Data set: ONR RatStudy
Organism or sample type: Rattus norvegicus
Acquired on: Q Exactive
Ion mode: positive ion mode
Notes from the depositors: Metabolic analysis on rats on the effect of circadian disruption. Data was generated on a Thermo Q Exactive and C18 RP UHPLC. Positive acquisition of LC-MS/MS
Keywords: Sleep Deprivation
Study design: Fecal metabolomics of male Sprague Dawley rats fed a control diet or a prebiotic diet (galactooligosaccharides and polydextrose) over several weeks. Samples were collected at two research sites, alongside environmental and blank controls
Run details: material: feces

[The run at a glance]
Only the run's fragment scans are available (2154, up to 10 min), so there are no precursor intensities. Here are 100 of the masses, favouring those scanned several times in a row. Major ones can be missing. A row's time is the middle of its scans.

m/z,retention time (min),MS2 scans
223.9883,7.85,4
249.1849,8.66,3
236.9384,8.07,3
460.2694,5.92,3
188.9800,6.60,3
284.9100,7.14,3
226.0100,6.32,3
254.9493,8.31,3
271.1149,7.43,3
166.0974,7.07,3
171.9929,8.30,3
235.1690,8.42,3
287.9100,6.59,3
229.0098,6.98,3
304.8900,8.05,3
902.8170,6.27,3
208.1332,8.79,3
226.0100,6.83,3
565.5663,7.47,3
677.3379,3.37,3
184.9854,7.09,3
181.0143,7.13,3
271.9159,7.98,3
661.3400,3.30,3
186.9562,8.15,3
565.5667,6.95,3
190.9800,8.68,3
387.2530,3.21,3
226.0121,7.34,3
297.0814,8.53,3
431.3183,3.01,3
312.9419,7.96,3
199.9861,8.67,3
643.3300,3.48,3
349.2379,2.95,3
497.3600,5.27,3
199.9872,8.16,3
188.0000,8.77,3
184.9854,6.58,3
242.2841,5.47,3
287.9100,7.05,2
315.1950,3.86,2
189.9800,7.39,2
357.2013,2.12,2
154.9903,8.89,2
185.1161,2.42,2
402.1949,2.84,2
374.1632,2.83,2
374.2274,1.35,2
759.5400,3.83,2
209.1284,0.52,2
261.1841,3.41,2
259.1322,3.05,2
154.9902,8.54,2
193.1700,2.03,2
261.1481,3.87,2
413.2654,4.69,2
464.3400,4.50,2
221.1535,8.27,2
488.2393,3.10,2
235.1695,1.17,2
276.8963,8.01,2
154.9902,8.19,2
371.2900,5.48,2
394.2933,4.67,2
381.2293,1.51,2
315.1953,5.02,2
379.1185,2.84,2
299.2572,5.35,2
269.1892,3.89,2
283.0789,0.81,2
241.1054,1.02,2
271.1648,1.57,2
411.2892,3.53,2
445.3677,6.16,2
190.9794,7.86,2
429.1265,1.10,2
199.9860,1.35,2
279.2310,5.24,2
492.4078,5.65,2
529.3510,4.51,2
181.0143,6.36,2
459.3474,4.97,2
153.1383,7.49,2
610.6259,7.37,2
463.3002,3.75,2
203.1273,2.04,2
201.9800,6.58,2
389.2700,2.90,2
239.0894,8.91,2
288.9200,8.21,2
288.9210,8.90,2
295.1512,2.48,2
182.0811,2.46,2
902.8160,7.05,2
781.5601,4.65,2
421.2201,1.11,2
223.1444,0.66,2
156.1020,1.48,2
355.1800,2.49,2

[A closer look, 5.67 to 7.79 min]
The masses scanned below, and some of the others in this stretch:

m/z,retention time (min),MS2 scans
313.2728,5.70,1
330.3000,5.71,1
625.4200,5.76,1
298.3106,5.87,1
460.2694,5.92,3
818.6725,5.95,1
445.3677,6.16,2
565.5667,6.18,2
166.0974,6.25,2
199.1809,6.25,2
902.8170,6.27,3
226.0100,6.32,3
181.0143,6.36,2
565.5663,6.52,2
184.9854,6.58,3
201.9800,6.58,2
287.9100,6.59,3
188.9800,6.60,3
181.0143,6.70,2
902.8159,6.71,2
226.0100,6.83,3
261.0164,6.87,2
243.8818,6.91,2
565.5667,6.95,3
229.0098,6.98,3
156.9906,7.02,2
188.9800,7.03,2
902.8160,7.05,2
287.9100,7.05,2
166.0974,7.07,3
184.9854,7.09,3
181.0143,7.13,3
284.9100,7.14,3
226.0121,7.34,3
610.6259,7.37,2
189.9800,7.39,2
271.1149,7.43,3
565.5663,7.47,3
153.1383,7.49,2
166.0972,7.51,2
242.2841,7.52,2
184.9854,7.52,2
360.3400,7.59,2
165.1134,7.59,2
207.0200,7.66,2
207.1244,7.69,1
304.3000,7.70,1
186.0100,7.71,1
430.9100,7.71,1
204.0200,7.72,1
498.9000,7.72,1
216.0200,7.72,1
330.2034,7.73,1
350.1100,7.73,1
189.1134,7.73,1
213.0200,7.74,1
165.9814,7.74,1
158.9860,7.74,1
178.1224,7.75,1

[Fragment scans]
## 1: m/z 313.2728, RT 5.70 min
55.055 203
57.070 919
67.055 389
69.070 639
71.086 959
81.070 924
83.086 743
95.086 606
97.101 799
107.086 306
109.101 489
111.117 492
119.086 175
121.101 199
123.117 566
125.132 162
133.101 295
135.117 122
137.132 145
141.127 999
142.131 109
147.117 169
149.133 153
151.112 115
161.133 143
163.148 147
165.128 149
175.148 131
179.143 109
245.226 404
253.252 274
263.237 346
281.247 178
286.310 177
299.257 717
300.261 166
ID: Composition C19H37O3+; not identified further. Class: Fatty Acyls.
Peak assignments: 55.055 = C4H7+; 57.070 = C4H9+; 67.055 = C5H7+; 69.070 = C5H9+; 71.086 = C5H11+; 81.070 = C6H9+; 83.086 = C6H11+; 95.086 = C7H11+; 97.101 = C7H13+; 107.086 = C8H11+; 109.101 = C8H13+; 111.117 = C8H15+; 119.086 = C9H11+; 123.117 = C9H15+ (C10H22O3 lost); 125.132 = C9H17+ (C10H20O3 lost); 135.117 = C10H15+; 137.132 = C10H17+ (C9H20O3 lost); 141.127 = C9H17O+ (C10H20O2 lost); 147.117 = C11H15+; 149.133 = C11H17+; 151.112 = C10H15O+; 161.133 = C12H17+; 163.148 = C12H19+; 165.128 = C11H17O+; 245.226 = C18H29+; 253.252 = C17H33O+ (C2H4O2 lost); 263.237 = C18H31O+; 281.247 = C18H33O2+ (CH4O lost); 299.257 = C18H35O3+ (CH2 lost)

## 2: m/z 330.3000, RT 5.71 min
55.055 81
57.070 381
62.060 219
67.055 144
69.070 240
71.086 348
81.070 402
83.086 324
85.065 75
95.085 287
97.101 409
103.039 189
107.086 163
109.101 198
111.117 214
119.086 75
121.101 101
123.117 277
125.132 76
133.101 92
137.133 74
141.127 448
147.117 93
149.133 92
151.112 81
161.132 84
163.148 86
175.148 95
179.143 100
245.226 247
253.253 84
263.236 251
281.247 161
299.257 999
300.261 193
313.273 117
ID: Composition C19H40NO3+; not identified further.
Peak assignments: 55.055 = C4H7+; 57.070 = C4H9+; 67.055 = C5H7+; 69.070 = C5H9+; 71.086 = C5H11+; 81.070 = C6H9+; 83.086 = C6H11+; 85.065 = C5H9O+; 95.085 = C7H11+; 97.101 = C7H13+; 103.039 = C4H7O3+; 107.086 = C8H11+; 109.101 = C8H13+; 111.117 = C8H15+; 119.086 = C9H11+; 123.117 = C9H15+; 125.132 = C9H17+; 137.133 = C10H17+; 141.127 = C9H17O+ (C10H23NO2 lost); 147.117 = C11H15+; 149.133 = C11H17+; 151.112 = C10H15O+; 161.132 = C12H17+; 163.148 = C12H19+; 175.148 = C13H19+; 179.143 = C12H19O+; 245.226 = C18H29+; 253.253 = C17H33O+ (C2H7NO2 lost); 263.236 = C18H31O+; 281.247 = C18H33O2+; 299.257 = C18H35O3+ (CH5N lost); 313.273 = C19H37O3+ (NH3 lost)

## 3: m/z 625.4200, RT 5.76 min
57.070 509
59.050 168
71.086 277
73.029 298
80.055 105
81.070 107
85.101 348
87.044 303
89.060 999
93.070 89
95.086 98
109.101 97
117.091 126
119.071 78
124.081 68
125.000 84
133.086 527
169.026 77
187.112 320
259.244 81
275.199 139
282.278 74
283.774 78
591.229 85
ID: Small ions: 109.101 C8H13+, 95.086 C7H11+, 93.070 C7H9+, 89.060 C4H9O2+, 87.044 C4H7O2+, 85.101 C6H13+, 81.070 C6H9+, 73.029 C3H5O2+, 71.086 C5H11+, 59.050 C3H7O+, 57.070 C4H9+. Often a marker: 89.060 (polyethylene glycol unit); isomers are possible. No confident formula. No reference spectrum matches.

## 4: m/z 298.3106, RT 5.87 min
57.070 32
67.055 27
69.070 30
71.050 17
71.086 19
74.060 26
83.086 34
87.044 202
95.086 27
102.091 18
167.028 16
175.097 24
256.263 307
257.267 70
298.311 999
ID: Likely formula C19H39NO ([M+H]+, ion C19H40NO+). Class: Fatty Acyls.
Peak assignments: 57.070 = C4H9+; 67.055 = C5H7+; 69.070 = C5H9+; 71.050 = C4H7O+; 71.086 = C5H11+; 74.060 = C3H8NO+; 83.086 = C6H11+; 95.086 = C7H11+; 102.091 = C5H12NO+ (C14H28 lost); 256.263 = C16H34NO+ (C3H6 lost); 298.311 = C19H40NO+ precursor

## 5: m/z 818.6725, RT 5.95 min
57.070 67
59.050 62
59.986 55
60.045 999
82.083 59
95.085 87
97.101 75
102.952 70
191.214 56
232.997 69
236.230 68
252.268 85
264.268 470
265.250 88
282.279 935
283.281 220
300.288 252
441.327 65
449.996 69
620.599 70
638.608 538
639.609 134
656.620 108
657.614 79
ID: Likely formula C46H91NO10 ([M+H]+, ion C46H92NO10+).
Peak assignments: 57.070 = C4H9+; 59.050 = C3H7O+; 60.045 = C2H6NO+; 95.085 = C7H11+; 97.101 = C7H13+; 252.268 = C17H34N+; 264.268 = C18H34N+; 282.279 = C18H36NO+; 300.288 = C18H38NO2+; 620.599 = C40H78NO3+ (C6H14O7 lost); 638.608 = C40H80NO4+ (C6H12O6 lost); 656.620 = C40H82NO5+ (C6H10O5 lost); 657.614 = C44H81O3+

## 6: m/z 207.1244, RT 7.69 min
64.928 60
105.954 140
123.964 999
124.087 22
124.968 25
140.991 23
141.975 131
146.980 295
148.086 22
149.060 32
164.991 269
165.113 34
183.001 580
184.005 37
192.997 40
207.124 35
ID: Best ion formula, uncertain: C10H15N4O+. A better scan would help confirm this. Much of the strong signal is not assigned to this ion.

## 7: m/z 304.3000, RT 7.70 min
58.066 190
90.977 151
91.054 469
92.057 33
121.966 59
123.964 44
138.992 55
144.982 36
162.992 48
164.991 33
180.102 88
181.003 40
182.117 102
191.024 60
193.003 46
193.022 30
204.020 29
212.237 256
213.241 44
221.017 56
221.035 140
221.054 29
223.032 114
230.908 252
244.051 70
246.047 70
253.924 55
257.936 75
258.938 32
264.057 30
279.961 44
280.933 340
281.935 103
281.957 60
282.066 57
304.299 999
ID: [M]+ of C21H38N: Benzododecinium, CCCCCCCCCCCC[N+](C)(C)Cc1ccccc1, or an isomer much like it.

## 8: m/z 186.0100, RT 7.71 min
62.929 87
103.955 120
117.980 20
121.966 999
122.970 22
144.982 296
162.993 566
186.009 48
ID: Likely inorganic or metal-containing ion.

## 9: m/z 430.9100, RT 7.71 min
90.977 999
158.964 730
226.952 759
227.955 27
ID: Likely salt cluster ion.

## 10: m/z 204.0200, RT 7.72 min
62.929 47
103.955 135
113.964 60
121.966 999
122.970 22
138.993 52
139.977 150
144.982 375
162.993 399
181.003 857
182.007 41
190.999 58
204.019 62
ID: Likely metal adduct ion.

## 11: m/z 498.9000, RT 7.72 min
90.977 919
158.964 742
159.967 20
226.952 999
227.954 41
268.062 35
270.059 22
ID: Likely salt cluster ion.

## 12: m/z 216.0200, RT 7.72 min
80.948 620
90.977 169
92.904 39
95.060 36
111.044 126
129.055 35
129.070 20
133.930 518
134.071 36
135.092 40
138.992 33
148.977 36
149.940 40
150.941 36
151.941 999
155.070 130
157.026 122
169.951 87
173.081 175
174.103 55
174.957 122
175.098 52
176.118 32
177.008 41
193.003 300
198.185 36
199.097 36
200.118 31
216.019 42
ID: Likely inorganic or metal-containing ion. A better scan would help confirm this.

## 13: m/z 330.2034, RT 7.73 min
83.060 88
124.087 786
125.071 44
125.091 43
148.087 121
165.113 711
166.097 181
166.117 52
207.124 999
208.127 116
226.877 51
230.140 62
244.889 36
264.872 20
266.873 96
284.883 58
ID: Small ions: 83.060 C4H7N2+. Candidate ion formulas, none certain: C16H24N7O+, score 0.08. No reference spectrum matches.

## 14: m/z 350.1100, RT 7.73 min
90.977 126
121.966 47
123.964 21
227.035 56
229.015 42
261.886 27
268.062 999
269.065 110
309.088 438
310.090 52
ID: No confident formula. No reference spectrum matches.

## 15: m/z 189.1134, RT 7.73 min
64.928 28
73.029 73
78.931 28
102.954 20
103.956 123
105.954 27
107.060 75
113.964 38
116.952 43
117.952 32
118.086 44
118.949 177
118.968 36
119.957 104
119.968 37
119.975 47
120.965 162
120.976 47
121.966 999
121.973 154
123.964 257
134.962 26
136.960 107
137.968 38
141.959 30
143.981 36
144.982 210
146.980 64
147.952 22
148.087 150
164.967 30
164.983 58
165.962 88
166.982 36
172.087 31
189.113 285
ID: Composition C10H13N4+; not identified further. A better scan would help confirm this. Much of the strong signal is not assigned to this ion.

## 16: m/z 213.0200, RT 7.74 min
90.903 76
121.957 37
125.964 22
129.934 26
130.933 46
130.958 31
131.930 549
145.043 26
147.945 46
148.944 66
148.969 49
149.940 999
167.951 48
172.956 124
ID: Likely inorganic or metal-containing ion.

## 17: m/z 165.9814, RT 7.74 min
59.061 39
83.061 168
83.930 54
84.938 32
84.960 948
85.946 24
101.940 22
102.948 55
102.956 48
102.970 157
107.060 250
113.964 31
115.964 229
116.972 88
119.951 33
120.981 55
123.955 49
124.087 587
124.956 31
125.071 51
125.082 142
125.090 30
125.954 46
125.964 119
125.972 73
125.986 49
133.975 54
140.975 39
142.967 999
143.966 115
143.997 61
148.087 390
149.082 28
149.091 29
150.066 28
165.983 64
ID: Likely inorganic or metal-containing ion.

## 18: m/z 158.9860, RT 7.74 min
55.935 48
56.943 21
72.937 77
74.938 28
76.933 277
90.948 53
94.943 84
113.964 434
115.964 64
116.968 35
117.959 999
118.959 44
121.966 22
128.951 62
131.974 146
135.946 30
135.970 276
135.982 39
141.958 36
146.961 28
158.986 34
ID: Likely inorganic or metal-containing ion.

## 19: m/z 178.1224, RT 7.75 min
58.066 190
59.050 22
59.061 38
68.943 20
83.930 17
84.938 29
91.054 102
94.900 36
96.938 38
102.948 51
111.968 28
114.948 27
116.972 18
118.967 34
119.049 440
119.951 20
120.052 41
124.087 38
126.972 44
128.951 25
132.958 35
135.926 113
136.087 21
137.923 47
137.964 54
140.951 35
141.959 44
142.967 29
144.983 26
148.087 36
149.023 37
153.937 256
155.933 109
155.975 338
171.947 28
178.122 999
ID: Likely formula C11H16NO ([M]+, ion C11H16NO+).

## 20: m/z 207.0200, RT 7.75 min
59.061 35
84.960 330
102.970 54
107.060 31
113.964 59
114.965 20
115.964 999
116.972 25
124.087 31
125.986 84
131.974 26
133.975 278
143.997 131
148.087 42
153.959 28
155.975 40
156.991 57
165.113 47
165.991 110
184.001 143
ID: Likely inorganic or metal-containing ion.

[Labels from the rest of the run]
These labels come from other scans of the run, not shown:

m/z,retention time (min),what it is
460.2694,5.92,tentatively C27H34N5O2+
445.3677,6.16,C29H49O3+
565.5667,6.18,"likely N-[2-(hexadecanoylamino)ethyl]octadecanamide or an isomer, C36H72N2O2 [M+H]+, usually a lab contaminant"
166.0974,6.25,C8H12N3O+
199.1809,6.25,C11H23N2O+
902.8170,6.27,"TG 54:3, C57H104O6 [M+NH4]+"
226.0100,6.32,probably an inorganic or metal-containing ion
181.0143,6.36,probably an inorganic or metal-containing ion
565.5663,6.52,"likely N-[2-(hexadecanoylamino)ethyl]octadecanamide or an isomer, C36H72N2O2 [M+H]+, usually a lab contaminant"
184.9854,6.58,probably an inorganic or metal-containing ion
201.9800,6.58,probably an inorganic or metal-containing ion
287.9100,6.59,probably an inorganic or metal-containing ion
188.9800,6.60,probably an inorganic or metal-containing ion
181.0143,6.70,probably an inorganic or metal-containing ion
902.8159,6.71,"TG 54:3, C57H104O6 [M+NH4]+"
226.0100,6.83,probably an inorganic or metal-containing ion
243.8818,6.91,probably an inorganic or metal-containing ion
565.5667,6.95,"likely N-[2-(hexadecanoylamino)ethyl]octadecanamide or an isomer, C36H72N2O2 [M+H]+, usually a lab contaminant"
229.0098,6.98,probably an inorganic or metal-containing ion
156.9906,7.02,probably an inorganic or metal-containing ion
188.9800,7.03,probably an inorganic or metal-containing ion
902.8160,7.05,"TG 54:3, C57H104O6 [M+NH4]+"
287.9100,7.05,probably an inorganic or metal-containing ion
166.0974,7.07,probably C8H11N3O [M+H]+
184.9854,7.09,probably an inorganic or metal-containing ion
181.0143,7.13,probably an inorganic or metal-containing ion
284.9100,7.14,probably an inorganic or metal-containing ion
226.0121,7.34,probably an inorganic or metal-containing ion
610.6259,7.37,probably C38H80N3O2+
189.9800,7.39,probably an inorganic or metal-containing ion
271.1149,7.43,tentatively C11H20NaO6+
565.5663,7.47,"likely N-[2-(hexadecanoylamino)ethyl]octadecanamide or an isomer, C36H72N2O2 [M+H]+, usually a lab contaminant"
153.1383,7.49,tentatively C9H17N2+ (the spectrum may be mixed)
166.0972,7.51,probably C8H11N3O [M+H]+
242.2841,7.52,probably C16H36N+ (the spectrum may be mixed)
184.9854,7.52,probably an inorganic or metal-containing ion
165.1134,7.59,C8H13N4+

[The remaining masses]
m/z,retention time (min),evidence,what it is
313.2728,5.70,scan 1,C19H37O3+
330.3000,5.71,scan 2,C19H40NO3+
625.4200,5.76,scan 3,unassigned
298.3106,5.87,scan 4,probably C19H39NO [M+H]+
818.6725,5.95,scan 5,probably C46H91NO10 [M+H]+
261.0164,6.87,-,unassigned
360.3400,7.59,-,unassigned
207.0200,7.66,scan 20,probably an inorganic or metal-containing ion
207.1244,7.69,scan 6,tentatively C10H15N4O+ (the spectrum may be mixed)
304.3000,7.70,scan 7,"likely Benzododecinium or an isomer, C21H38N [M]+, usually a lab contaminant"
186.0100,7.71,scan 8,probably an inorganic or metal-containing ion
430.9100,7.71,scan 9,probably a salt cluster ion
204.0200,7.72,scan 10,probably a metal adduct ion
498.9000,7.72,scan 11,probably a salt cluster ion
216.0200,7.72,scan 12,probably an inorganic or metal-containing ion
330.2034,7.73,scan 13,unassigned
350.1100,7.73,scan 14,unassigned
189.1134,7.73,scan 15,probably C10H13N4+ (the spectrum may be mixed)
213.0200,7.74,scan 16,probably an inorganic or metal-containing ion
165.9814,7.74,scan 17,probably an inorganic or metal-containing ion
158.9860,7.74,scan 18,probably an inorganic or metal-containing ion
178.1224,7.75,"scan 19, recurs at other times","probably C11H16NO [M]+ (perhaps background, or a peak's tail)"